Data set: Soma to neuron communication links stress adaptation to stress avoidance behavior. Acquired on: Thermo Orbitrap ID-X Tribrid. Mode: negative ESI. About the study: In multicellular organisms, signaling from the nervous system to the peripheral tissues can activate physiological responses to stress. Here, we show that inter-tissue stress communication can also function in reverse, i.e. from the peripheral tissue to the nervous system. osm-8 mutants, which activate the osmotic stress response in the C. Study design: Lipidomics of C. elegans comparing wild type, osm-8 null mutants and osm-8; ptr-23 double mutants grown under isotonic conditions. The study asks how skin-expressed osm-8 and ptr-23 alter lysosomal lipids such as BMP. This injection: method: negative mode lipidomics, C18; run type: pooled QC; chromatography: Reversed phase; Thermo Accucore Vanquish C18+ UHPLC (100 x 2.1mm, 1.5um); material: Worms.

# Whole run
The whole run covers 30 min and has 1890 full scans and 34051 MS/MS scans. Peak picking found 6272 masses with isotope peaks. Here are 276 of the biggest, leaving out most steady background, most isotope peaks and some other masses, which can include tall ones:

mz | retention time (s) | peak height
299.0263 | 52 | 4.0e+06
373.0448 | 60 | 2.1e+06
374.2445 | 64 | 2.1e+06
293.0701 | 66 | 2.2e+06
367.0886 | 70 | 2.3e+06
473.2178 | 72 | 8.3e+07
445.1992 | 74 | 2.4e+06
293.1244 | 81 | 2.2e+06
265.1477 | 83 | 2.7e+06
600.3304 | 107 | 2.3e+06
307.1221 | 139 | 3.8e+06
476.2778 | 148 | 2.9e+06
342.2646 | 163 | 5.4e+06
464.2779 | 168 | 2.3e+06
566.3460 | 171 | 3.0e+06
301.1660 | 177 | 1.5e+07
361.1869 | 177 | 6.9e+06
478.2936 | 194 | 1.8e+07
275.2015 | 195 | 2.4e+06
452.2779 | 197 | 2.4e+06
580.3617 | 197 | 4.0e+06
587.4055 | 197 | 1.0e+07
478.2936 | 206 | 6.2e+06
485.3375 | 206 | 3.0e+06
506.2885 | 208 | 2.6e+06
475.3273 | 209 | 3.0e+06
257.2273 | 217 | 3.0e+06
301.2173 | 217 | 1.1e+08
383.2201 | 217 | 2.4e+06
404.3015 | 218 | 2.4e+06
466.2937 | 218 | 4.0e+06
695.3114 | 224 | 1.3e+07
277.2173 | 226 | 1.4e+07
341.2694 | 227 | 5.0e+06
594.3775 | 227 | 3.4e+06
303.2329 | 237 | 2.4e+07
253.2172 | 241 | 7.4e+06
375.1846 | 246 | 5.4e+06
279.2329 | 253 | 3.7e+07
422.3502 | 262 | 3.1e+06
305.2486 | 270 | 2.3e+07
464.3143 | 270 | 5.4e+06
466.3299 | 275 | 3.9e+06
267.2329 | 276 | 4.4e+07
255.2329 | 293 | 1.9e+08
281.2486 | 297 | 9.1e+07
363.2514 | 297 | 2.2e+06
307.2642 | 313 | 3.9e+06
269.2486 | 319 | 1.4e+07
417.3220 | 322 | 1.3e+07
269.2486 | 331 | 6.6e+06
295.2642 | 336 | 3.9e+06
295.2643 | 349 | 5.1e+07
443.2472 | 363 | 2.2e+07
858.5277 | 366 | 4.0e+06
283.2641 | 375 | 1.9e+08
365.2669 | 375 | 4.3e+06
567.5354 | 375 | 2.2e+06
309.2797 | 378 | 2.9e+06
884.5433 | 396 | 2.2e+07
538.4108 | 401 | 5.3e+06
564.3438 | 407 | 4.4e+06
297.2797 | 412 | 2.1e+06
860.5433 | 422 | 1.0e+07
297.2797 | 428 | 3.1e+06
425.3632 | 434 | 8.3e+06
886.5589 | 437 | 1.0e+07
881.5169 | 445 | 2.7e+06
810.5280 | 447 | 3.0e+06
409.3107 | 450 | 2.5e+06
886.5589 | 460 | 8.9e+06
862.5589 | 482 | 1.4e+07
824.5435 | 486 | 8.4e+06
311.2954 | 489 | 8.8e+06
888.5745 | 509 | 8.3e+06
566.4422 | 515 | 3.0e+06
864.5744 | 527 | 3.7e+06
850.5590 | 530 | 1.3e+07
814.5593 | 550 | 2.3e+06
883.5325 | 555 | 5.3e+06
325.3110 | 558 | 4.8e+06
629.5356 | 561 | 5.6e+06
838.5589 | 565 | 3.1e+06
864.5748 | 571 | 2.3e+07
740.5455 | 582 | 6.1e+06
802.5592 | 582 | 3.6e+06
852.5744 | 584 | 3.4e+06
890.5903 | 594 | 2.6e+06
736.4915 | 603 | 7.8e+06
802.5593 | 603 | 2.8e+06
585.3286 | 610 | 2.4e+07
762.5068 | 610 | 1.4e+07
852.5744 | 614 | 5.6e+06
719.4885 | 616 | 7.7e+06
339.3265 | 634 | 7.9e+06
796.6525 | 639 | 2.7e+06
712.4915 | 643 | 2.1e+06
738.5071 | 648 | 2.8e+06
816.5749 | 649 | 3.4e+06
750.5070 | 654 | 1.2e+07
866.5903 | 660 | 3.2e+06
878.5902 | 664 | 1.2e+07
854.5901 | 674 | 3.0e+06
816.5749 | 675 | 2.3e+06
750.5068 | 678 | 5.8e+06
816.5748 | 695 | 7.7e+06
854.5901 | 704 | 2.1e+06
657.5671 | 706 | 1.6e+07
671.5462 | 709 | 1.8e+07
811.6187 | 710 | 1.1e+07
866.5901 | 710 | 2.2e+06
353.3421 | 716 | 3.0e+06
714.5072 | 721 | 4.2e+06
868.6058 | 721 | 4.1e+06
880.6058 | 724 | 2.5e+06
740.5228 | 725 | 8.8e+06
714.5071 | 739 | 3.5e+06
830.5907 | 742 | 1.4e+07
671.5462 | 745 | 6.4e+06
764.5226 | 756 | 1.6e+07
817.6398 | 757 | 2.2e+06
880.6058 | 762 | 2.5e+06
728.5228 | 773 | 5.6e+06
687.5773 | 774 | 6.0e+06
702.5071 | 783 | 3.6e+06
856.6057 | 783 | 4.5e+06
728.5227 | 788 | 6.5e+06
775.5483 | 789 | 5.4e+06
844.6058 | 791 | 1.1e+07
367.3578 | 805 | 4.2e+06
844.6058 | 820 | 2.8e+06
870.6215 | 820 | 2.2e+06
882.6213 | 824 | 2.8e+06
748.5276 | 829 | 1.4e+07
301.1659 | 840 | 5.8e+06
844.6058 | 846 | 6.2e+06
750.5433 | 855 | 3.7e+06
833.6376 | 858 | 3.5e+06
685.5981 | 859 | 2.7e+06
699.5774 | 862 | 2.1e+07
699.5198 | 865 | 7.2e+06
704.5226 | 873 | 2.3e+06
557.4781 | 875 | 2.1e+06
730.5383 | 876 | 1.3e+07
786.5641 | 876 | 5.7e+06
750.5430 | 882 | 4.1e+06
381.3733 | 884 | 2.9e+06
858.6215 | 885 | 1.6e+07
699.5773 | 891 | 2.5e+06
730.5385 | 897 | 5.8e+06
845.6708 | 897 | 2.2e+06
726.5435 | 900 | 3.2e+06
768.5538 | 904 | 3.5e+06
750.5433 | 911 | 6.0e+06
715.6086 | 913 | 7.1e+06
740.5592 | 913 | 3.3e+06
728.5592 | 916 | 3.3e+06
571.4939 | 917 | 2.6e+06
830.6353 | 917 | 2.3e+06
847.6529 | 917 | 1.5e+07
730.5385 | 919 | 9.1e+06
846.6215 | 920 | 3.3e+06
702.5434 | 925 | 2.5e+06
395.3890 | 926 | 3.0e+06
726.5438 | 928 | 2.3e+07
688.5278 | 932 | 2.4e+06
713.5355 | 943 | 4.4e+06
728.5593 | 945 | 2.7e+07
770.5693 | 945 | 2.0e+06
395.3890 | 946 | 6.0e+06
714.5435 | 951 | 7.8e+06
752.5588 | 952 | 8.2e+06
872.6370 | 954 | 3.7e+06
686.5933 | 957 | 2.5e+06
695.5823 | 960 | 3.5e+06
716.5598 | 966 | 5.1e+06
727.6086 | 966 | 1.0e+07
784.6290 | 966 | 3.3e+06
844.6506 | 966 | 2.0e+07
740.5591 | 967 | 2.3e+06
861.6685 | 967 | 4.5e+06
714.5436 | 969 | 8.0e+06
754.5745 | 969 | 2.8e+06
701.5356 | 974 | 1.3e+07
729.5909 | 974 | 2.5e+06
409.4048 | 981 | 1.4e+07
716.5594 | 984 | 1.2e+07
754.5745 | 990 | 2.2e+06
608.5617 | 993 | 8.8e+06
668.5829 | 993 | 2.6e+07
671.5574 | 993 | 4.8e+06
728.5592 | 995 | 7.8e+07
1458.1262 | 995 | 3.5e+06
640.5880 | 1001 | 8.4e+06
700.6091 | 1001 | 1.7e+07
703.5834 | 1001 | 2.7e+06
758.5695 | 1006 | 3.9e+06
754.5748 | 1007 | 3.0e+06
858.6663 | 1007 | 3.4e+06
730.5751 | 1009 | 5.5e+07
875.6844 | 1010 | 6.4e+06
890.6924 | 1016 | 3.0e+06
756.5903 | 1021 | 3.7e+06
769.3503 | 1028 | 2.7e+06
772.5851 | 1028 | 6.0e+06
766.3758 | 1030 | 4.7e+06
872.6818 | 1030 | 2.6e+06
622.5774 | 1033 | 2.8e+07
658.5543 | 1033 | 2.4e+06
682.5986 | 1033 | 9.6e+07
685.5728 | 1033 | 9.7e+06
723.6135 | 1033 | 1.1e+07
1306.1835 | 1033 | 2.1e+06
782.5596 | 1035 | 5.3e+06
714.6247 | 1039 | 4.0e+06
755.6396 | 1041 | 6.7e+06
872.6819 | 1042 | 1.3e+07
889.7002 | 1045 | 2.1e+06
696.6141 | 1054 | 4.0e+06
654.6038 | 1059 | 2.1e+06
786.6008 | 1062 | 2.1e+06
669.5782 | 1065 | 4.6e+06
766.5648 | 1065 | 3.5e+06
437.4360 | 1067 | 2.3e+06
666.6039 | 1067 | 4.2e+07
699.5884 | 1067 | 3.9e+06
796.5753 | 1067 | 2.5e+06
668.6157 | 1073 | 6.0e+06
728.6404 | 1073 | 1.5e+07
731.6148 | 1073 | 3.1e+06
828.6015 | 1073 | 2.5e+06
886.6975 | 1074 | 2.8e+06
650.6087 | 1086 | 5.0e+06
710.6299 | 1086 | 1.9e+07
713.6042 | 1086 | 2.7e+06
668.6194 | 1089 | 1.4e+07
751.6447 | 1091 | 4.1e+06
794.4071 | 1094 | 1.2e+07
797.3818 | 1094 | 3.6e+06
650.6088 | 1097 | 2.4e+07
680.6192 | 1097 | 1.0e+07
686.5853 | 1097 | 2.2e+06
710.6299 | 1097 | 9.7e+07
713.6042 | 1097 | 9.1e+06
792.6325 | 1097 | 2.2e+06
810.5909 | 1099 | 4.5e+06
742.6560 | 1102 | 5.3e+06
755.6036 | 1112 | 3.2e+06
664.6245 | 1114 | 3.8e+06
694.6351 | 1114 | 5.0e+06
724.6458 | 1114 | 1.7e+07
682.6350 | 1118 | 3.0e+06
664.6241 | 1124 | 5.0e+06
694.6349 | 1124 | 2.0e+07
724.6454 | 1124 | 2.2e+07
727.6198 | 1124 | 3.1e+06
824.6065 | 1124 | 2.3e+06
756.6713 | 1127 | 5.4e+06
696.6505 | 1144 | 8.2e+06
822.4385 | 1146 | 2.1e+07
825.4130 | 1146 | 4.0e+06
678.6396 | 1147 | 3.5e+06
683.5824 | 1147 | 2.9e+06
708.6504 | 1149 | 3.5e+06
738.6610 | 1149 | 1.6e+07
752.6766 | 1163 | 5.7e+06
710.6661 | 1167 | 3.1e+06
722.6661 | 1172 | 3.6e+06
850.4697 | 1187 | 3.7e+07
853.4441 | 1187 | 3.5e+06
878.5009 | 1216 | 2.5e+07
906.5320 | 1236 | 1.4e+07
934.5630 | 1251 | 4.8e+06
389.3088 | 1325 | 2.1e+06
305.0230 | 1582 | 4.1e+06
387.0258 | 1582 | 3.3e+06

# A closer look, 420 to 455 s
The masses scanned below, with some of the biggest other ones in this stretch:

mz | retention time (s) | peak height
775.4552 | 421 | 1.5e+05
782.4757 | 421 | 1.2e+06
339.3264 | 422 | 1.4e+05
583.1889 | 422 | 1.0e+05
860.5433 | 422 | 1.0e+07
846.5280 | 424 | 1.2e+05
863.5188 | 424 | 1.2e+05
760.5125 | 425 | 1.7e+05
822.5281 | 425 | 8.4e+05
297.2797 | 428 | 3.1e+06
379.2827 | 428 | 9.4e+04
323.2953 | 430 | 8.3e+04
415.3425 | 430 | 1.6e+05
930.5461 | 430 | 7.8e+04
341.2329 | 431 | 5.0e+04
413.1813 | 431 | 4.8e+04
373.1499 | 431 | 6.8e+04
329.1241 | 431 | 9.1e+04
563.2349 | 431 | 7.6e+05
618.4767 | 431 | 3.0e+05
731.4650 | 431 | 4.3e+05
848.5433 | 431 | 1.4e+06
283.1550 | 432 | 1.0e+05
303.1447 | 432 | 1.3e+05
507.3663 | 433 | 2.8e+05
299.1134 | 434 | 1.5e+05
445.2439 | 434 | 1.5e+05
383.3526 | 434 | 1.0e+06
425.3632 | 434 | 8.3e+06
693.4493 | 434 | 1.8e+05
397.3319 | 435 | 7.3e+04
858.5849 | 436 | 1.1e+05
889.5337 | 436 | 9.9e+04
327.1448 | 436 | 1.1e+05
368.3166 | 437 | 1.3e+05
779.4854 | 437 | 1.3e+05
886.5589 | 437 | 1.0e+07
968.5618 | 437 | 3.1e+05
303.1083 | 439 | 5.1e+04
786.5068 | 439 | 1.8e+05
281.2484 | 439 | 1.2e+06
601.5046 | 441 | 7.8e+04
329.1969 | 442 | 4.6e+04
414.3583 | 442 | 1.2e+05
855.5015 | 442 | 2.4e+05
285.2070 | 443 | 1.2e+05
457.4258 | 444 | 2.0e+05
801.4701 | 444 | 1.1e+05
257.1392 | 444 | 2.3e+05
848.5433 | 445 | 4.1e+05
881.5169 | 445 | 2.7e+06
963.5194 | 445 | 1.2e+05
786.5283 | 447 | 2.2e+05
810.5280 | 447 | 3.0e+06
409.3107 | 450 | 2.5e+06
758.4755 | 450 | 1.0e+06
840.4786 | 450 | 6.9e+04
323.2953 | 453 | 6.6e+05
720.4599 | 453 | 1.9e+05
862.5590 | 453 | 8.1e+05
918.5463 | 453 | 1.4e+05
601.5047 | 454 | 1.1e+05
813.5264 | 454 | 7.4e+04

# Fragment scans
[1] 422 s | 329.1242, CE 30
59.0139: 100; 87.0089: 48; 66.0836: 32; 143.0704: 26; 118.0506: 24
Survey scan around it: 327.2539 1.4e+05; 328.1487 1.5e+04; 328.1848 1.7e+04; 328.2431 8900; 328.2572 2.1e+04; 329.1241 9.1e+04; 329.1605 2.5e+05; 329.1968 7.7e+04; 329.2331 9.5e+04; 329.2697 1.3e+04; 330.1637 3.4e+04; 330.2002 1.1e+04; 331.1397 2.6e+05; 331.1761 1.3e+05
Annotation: Composition C15H21O8-; not identified further. This scan alone may not settle the call. Estimated probability 0.91. The spectrum may be mixed.
Assigned peaks: 143.0704 = C7H11O3-; 87.0089 = C3H3O3-; 59.0139 = C2H3O2-

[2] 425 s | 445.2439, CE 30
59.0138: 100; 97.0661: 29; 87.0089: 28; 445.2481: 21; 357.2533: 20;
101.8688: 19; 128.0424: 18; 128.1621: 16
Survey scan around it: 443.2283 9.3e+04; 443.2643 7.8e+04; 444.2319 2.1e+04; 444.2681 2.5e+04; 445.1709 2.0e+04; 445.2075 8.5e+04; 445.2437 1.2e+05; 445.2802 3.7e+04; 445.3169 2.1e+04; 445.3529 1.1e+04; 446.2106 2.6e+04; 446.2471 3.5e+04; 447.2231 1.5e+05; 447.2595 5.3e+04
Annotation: Ion formula probably C22H37O9-. This scan alone may not settle the call. Estimated probability 0.72. The spectrum may be mixed.
Assigned peaks: 445.2481 = C22H37O9- precursor; 97.0661 = C6H9O-; 87.0089 = C3H3O3-; 59.0138 = C2H3O2-

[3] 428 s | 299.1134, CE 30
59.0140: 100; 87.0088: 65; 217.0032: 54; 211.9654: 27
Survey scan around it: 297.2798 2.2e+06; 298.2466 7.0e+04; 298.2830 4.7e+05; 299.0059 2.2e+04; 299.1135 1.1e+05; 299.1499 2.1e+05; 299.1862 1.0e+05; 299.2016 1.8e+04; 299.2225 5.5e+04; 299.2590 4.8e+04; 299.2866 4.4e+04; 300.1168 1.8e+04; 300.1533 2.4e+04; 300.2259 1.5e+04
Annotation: Composition C14H19O7-; not identified further. Estimated probability 0.90.
Assigned peaks: 87.0088 = C3H3O3-; 59.0140 = C2H3O2-

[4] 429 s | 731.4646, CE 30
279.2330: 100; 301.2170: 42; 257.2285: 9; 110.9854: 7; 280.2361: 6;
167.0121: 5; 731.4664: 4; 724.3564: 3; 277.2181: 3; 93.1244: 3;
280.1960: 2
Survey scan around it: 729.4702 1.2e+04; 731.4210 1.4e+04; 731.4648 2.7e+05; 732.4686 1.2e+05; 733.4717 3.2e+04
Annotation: Ion C42H68O8P-, likely [M-H]- of C42H69O8P; structure open. Estimated probability 0.99.
Structure candidates for C42H69O8P [M-H]-, most likely first: CCC=CCC=CCC=CCC=CCC=CCCCC(=O)OC(COC(=O)CCCCCCCC=CCC=CCCCCC)COP(=O)(O)OC (46%); CCC=CCC=CCC=CCC=CCC=CCCCC(=O)OCC(COP(=O)(O)OC)OC(=O)CCCCCCCC=CCC=CCCCCC (in silico) (6%); none of these (48%)
Assigned peaks: 731.4664 = C42H68O8P- precursor; 301.2170 = C20H29O2-; 279.2330 = C18H31O2-; 167.0121 = C4H8O5P-; 110.9854 = CH4O4P-

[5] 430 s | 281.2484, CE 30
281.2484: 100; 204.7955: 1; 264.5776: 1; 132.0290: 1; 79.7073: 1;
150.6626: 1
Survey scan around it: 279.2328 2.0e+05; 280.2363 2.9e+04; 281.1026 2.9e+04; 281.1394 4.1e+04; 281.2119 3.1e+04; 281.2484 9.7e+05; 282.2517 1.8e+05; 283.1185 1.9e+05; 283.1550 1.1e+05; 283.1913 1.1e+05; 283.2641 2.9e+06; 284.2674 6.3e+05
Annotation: Ion formula probably C18H33O2-. Another ion of the same compound would help confirm this.

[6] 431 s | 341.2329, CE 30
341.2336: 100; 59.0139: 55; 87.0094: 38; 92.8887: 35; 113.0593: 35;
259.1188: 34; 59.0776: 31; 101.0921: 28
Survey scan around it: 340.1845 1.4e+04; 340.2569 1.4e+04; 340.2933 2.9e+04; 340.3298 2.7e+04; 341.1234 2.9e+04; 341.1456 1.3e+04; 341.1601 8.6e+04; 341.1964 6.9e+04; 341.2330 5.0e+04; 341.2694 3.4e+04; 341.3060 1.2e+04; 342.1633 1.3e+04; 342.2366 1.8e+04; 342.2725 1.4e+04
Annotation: Ion formula probably C19H33O5-. Possibly formed in the source. The spectrum may be mixed.

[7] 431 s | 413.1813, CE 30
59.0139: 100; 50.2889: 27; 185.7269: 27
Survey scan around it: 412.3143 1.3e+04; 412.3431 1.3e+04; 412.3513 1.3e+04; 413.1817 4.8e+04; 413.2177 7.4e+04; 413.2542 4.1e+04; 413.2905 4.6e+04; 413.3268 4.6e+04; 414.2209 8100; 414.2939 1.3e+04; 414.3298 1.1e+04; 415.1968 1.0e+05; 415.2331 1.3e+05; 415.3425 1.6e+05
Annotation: Ion formula probably C20H29O9-. This scan alone may not settle the call. Estimated probability 0.71. The spectrum may be mixed.
Assigned peaks: 59.0139 = C2H3O2-

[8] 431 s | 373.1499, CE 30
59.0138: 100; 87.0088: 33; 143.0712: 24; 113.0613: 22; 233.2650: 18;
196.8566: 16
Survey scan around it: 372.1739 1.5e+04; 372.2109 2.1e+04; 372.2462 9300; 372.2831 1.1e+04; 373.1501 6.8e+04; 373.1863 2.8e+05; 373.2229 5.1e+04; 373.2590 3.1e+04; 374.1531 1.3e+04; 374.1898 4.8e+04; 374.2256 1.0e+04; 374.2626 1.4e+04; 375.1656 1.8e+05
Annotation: Ion formula probably C17H25O9-. This scan alone may not settle the call. Estimated probability 0.89. The spectrum may be mixed.
Assigned peaks: 143.0712 = C7H11O3-; 113.0613 = C6H9O2-; 87.0088 = C3H3O3-; 59.0138 = C2H3O2-

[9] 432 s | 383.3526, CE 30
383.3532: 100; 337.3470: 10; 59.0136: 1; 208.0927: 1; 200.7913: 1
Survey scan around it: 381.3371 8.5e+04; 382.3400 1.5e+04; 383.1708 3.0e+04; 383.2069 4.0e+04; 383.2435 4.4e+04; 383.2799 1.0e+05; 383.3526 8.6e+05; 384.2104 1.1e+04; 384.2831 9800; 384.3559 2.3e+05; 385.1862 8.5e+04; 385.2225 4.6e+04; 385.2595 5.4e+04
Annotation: Composition C24H47O3-; not identified further. Estimated probability 0.98.
Assigned peaks: 383.3532 = C24H47O3- precursor; 337.3470 = C23H45O- (loss of CH2O2); 59.0136 = C2H3O2-

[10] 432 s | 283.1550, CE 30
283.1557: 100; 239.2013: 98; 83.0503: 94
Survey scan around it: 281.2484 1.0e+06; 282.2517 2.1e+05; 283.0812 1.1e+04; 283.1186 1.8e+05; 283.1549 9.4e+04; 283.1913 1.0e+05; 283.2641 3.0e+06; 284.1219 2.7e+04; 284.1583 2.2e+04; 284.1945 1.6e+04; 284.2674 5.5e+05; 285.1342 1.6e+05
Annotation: Composition C15H23O5-; not identified further. This scan alone may not settle the call. The spectrum may be mixed.

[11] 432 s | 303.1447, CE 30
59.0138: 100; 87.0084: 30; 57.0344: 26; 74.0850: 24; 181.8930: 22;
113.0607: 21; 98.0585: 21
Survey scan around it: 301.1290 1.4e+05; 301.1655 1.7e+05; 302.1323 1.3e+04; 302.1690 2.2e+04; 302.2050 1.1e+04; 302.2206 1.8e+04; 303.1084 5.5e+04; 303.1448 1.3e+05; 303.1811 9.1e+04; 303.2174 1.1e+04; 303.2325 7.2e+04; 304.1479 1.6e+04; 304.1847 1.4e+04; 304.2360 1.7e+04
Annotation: Ion formula probably C14H23O7-. Estimated probability 0.62. The spectrum may be mixed.
Assigned peaks: 113.0607 = C6H9O2-; 87.0084 = C3H3O3-; 59.0138 = C2H3O2-; 57.0344 = C3H5O-

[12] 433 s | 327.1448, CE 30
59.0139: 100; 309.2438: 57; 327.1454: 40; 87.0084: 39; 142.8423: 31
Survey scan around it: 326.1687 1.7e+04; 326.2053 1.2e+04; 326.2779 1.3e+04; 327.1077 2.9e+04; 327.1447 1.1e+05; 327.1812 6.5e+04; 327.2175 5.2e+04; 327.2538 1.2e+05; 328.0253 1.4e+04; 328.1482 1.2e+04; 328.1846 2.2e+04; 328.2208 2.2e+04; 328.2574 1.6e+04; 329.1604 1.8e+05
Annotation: Ion formula probably C16H23O7-. This scan alone may not settle the call. Estimated probability 0.71. The spectrum may be mixed.
Assigned peaks: 327.1454 = C16H23O7- precursor; 87.0084 = C3H3O3-; 59.0139 = C2H3O2-

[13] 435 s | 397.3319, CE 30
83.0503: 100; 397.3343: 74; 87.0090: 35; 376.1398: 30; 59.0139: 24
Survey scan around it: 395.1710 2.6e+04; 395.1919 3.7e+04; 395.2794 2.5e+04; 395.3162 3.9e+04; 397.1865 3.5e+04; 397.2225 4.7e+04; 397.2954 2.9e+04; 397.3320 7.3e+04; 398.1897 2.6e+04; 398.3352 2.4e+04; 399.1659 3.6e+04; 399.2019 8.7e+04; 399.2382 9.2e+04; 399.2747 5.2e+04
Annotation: Composition C24H45O4-; not identified further. Estimated probability 0.99. Likely class: Fatty Acyls.
Assigned peaks: 397.3343 = C24H45O4- precursor; 87.0090 = C3H3O3-; 83.0503 = C5H7O-; 59.0139 = C2H3O2-

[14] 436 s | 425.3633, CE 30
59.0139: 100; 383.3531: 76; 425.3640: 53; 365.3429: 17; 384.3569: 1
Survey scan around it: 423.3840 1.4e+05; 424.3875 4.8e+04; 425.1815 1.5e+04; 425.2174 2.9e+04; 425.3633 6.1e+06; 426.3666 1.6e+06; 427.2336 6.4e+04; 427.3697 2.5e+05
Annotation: Composition C26H49O4-; not identified further. Estimated probability 1.00.
Assigned peaks: 425.3640 = C26H49O4- precursor; 383.3531 = C24H47O3- (loss of C2H2O); 365.3429 = C24H45O2- (loss of C2H4O2); 59.0139 = C2H3O2-

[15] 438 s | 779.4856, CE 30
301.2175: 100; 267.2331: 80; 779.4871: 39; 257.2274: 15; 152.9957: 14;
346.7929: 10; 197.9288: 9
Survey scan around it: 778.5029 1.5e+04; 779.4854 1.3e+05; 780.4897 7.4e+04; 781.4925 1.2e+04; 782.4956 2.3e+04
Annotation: phosphatidylglycerol (or its isomer BMP); PG 17:1_20:5; C43H73O10P; [M-H]-.
Assigned peaks: 779.4871 = C43H72O10P- precursor; 301.2175 = C20H29O2-; 267.2331 = C17H31O2-; 257.2274 = C19H29-; 152.9957 = C3H6O5P-

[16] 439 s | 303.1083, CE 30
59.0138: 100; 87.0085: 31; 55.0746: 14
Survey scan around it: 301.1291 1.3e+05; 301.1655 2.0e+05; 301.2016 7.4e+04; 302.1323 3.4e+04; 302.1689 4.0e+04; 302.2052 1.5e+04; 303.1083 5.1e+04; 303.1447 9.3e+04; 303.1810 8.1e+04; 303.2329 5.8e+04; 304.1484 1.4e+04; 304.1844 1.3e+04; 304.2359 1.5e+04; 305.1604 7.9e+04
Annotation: Composition C13H19O8-; not identified further. This scan alone may not settle the call. Estimated probability 0.91. The spectrum may be mixed.
Assigned peaks: 87.0085 = C3H3O3-; 59.0138 = C2H3O2-

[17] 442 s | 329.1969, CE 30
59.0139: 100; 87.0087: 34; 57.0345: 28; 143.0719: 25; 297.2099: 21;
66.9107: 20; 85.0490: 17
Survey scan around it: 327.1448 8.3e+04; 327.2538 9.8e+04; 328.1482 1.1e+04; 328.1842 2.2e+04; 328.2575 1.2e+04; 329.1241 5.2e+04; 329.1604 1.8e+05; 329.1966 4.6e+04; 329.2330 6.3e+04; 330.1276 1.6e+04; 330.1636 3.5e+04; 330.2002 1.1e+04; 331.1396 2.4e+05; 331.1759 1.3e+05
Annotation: Ion formula probably C17H29O6-. Estimated probability 0.62. The spectrum may be mixed.
Assigned peaks: 143.0719 = C7H11O3-; 87.0087 = C3H3O3-; 59.0139 = C2H3O2-; 57.0345 = C3H5O-

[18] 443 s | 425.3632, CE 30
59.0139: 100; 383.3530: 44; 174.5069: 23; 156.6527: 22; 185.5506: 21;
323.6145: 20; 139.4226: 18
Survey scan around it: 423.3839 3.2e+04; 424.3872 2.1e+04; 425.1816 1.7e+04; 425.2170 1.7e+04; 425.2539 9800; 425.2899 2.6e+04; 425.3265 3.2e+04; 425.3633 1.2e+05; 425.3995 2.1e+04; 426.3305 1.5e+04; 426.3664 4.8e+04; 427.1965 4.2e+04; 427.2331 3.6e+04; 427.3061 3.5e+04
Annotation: Ion C26H49O4-, likely [M-H]- of C26H50O4; structure open. Estimated probability 1.00. The spectrum may be mixed.
Structure candidates for C26H50O4 [M-H]-, most likely first: 9-acetyloxytetracosanoic acid, CCCCCCCCCCCCCCCC(CCCCCCCC(=O)O)OC(C)=O (23%); 2-(acetyloxy)tetracosanoic acid, CCCCCCCCCCCCCCCCCCCCCCC(OC(C)=O)C(=O)O (5%); 3-acetyloxy-2-undecyltridecanoic acid, CCCCCCCCCCCC(C(=O)O)C(CCCCCCCCCC)OC(C)=O (3%); none of these (69%)
Assigned peaks: 383.3530 = C24H47O3- (loss of C2H2O); 59.0139 = C2H3O2-

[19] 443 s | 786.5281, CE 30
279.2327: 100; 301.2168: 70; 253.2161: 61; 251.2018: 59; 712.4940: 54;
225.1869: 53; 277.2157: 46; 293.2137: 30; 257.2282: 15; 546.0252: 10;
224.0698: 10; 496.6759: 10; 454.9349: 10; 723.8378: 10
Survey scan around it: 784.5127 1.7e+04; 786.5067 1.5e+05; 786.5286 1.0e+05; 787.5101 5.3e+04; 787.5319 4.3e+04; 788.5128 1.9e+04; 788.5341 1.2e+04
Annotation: Ion C42H77NO10P-, likely [M+CH3COO]- of C40H74NO8P; structure open. Estimated probability 0.94. Likely class: Glycerophospholipids.
Assigned peaks: 712.4940 = C39H71NO8P- (loss of C3H6O2); 301.2168 = C20H29O2-; 279.2327 = C18H31O2-; 257.2282 = C19H29-; 251.2018 = C16H27O2-; 224.0698 = C7H15NO5P-

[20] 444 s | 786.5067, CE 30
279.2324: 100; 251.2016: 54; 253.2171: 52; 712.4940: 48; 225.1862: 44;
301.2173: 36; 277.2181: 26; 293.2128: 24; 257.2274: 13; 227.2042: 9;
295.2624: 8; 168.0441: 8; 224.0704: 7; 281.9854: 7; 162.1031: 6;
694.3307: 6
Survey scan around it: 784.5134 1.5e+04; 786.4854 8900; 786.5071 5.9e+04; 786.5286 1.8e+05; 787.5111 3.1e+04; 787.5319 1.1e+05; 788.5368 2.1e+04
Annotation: Ion C45H73NO8P-, likely [M-H]- of C45H74NO8P; structure open. Estimated probability 0.98.
Structure candidates for C45H74NO8P [M-H]-, most likely first: CCC=CCC=CCC=CCC=CCC=CCCCC(=O)OC(COC(=O)CCCCCCCC=CCC=CCC=CCC)COP(=O)(O)OCCN(C)C (21%); CCC=CCC=CCC=CCC=CCC=CCCCC(=O)OCC(COP(=O)(O)OCCN(C)C)OC(=O)CCCCCCCC=CCC=CCC=CCC (14%); none of these (65%)
Assigned peaks: 301.2173 = C20H29O2-; 293.2128 = C18H29O3-; 279.2324 = C18H31O2-; 277.2181 = C18H29O2-; 257.2274 = C19H29-; 253.2171 = C16H29O2-; 251.2016 = C16H27O2-; 225.1862 = C14H25O2-

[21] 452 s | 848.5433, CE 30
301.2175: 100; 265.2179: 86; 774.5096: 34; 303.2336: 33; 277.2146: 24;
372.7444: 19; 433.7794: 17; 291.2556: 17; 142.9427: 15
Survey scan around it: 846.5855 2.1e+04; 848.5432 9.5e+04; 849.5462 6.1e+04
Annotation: PC 17:2_20:5, C45H76NO8P, [M+CH3COO]-; phosphatidylcholine by its class-specific fragments.
Assigned peaks: 774.5096 = C44H73NO8P- (loss of C3H6O2); 303.2336 = C20H31O2-; 301.2175 = C20H29O2-; 265.2179 = C17H29O2-

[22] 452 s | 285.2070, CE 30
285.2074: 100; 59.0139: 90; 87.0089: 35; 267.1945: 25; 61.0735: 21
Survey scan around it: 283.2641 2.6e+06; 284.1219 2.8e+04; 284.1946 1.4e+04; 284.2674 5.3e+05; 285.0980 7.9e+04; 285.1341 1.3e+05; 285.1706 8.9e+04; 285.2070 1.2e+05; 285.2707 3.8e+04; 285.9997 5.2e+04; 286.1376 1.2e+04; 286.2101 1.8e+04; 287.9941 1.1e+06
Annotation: Composition C16H29O4-; not identified further. Estimated probability 1.00.
Assigned peaks: 285.2074 = C16H29O4- precursor; 87.0089 = C3H3O3-; 59.0139 = C2H3O2-

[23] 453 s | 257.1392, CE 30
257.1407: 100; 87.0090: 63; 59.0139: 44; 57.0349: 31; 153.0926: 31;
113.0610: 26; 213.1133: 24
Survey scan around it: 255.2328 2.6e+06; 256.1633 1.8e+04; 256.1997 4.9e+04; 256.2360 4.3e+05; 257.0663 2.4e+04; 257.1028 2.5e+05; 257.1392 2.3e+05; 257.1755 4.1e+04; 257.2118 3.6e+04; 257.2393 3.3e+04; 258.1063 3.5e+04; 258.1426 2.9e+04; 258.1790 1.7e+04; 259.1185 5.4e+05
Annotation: Composition C13H21O5-; not identified further. Estimated probability 1.00.
Assigned peaks: 257.1407 = C13H21O5- precursor; 213.1133 = C11H17O4- (loss of C2H4O); 153.0926 = C9H13O2-; 113.0610 = C6H9O2-; 87.0090 = C3H3O3-; 59.0139 = C2H3O2-; 57.0349 = C3H5O-

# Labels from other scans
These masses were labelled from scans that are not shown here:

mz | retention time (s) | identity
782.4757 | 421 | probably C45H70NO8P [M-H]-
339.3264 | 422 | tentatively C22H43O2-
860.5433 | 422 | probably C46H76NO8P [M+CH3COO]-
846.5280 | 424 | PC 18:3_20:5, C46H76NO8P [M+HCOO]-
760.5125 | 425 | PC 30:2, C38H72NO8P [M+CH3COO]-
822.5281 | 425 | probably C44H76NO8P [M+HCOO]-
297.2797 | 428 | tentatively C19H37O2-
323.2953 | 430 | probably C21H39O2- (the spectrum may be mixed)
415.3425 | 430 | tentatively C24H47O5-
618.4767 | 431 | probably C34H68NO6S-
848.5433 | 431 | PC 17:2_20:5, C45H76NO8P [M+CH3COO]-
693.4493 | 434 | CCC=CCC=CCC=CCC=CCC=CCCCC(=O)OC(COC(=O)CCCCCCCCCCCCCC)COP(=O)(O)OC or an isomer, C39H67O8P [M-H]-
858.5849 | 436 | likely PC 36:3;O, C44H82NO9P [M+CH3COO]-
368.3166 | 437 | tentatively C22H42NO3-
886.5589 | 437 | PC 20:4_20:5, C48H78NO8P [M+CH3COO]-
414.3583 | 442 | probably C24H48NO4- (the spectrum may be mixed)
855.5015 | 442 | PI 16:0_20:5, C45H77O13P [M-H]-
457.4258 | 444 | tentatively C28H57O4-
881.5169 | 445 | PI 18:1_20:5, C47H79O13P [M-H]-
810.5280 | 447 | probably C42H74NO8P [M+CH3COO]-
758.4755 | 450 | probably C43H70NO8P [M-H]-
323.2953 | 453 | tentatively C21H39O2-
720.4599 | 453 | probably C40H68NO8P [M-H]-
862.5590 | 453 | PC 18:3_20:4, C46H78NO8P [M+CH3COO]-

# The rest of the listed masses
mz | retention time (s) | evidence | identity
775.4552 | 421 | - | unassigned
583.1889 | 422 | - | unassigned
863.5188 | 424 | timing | probably [M+NO3]- of the molecule that gives 846.5280 (PC 18:3_20:5)
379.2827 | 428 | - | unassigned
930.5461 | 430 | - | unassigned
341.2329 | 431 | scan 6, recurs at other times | tentatively C19H33O5- (the spectrum may be mixed) (perhaps background, or a peak's tail)
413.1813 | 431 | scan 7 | tentatively C20H29O9- (the spectrum may be mixed)
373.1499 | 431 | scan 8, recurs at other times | tentatively C17H25O9- (the spectrum may be mixed) (perhaps background, or a peak's tail)
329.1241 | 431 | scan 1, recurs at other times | probably C15H21O8- (the spectrum may be mixed) (perhaps background, or a peak's tail)
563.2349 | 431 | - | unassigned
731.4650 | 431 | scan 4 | probably C42H69O8P [M-H]-
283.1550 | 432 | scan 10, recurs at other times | probably C15H23O5- (the spectrum may be mixed) (perhaps background, or a peak's tail)
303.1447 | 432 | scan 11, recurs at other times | tentatively C14H23O7- (the spectrum may be mixed) (perhaps background, or a peak's tail)
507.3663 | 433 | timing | probably [M-H+CH3COONa]- of the molecule that gives 425.3632 (C26H50O4)
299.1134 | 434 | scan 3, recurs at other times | C14H19O7- (perhaps background, or a peak's tail)
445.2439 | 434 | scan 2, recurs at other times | tentatively C22H37O9- (the spectrum may be mixed) (perhaps background, or a peak's tail)
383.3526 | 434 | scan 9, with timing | C24H47O3-, probably an in-source fragment of the molecule that gives 425.3632 (C26H50O4)
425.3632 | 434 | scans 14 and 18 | probably C26H50O4 [M-H]- (the spectrum may be mixed)
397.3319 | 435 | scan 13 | C24H45O4-
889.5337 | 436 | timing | probably [M+NO3]- of the molecule that gives 886.5589 (PC 20:4_20:5)
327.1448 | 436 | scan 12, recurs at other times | tentatively C16H23O7- (the spectrum may be mixed) (perhaps background, or a peak's tail)
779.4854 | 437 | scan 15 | PG 17:1_20:5 or its isomer BMP, C43H73O10P [M-H]-
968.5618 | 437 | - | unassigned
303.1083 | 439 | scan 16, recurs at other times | probably C13H19O8- (the spectrum may be mixed) (perhaps background, or a peak's tail)
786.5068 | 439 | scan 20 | probably C45H74NO8P [M-H]-
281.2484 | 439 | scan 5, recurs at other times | tentatively C18H33O2- (perhaps background, or a peak's tail)
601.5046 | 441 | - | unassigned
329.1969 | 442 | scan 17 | tentatively C17H29O6- (the spectrum may be mixed)
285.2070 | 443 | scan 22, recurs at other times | C16H29O4- (perhaps background, or a peak's tail)
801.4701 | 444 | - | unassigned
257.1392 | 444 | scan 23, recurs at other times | C13H21O5- (perhaps background, or a peak's tail)
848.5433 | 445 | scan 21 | PC 17:2_20:5, C45H76NO8P [M+CH3COO]-
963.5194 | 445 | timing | probably [M-H+CH3COONa]- of the molecule that gives 881.5169 (PI 18:1_20:5)
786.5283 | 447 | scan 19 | probably C40H74NO8P [M+CH3COO]-
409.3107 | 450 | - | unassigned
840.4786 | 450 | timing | probably [M-H+CH3COONa]- of the molecule that gives 758.4755 (C43H70NO8P)
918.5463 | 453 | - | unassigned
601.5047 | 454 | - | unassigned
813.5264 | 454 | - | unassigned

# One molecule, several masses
- At 424 s, 2 masses probably come from one molecule, PC 18:3_20:5 (C46H76NO8P): 846.5280 [M+HCOO]- and 863.5188 [M+NO3]-.
- At 434 s, 3 masses probably come from one molecule, C26H50O4: 425.3632 [M-H]-, 507.3663 [M-H+CH3COONa]- and 383.3526 fragment.
- At 437 s, 2 masses probably come from one molecule, PC 20:4_20:5 (C48H78NO8P): 886.5589 [M+CH3COO]- and 889.5337 [M+NO3]-.
- At 445 s, 2 masses probably come from one molecule, PI 18:1_20:5 (C47H79O13P): 881.5169 [M-H]- and 963.5194 [M-H+CH3COONa]-.
- At 450 s, 2 masses probably come from one molecule, C43H70NO8P: 758.4755 [M-H]- and 840.4786 [M-H+CH3COONa]-.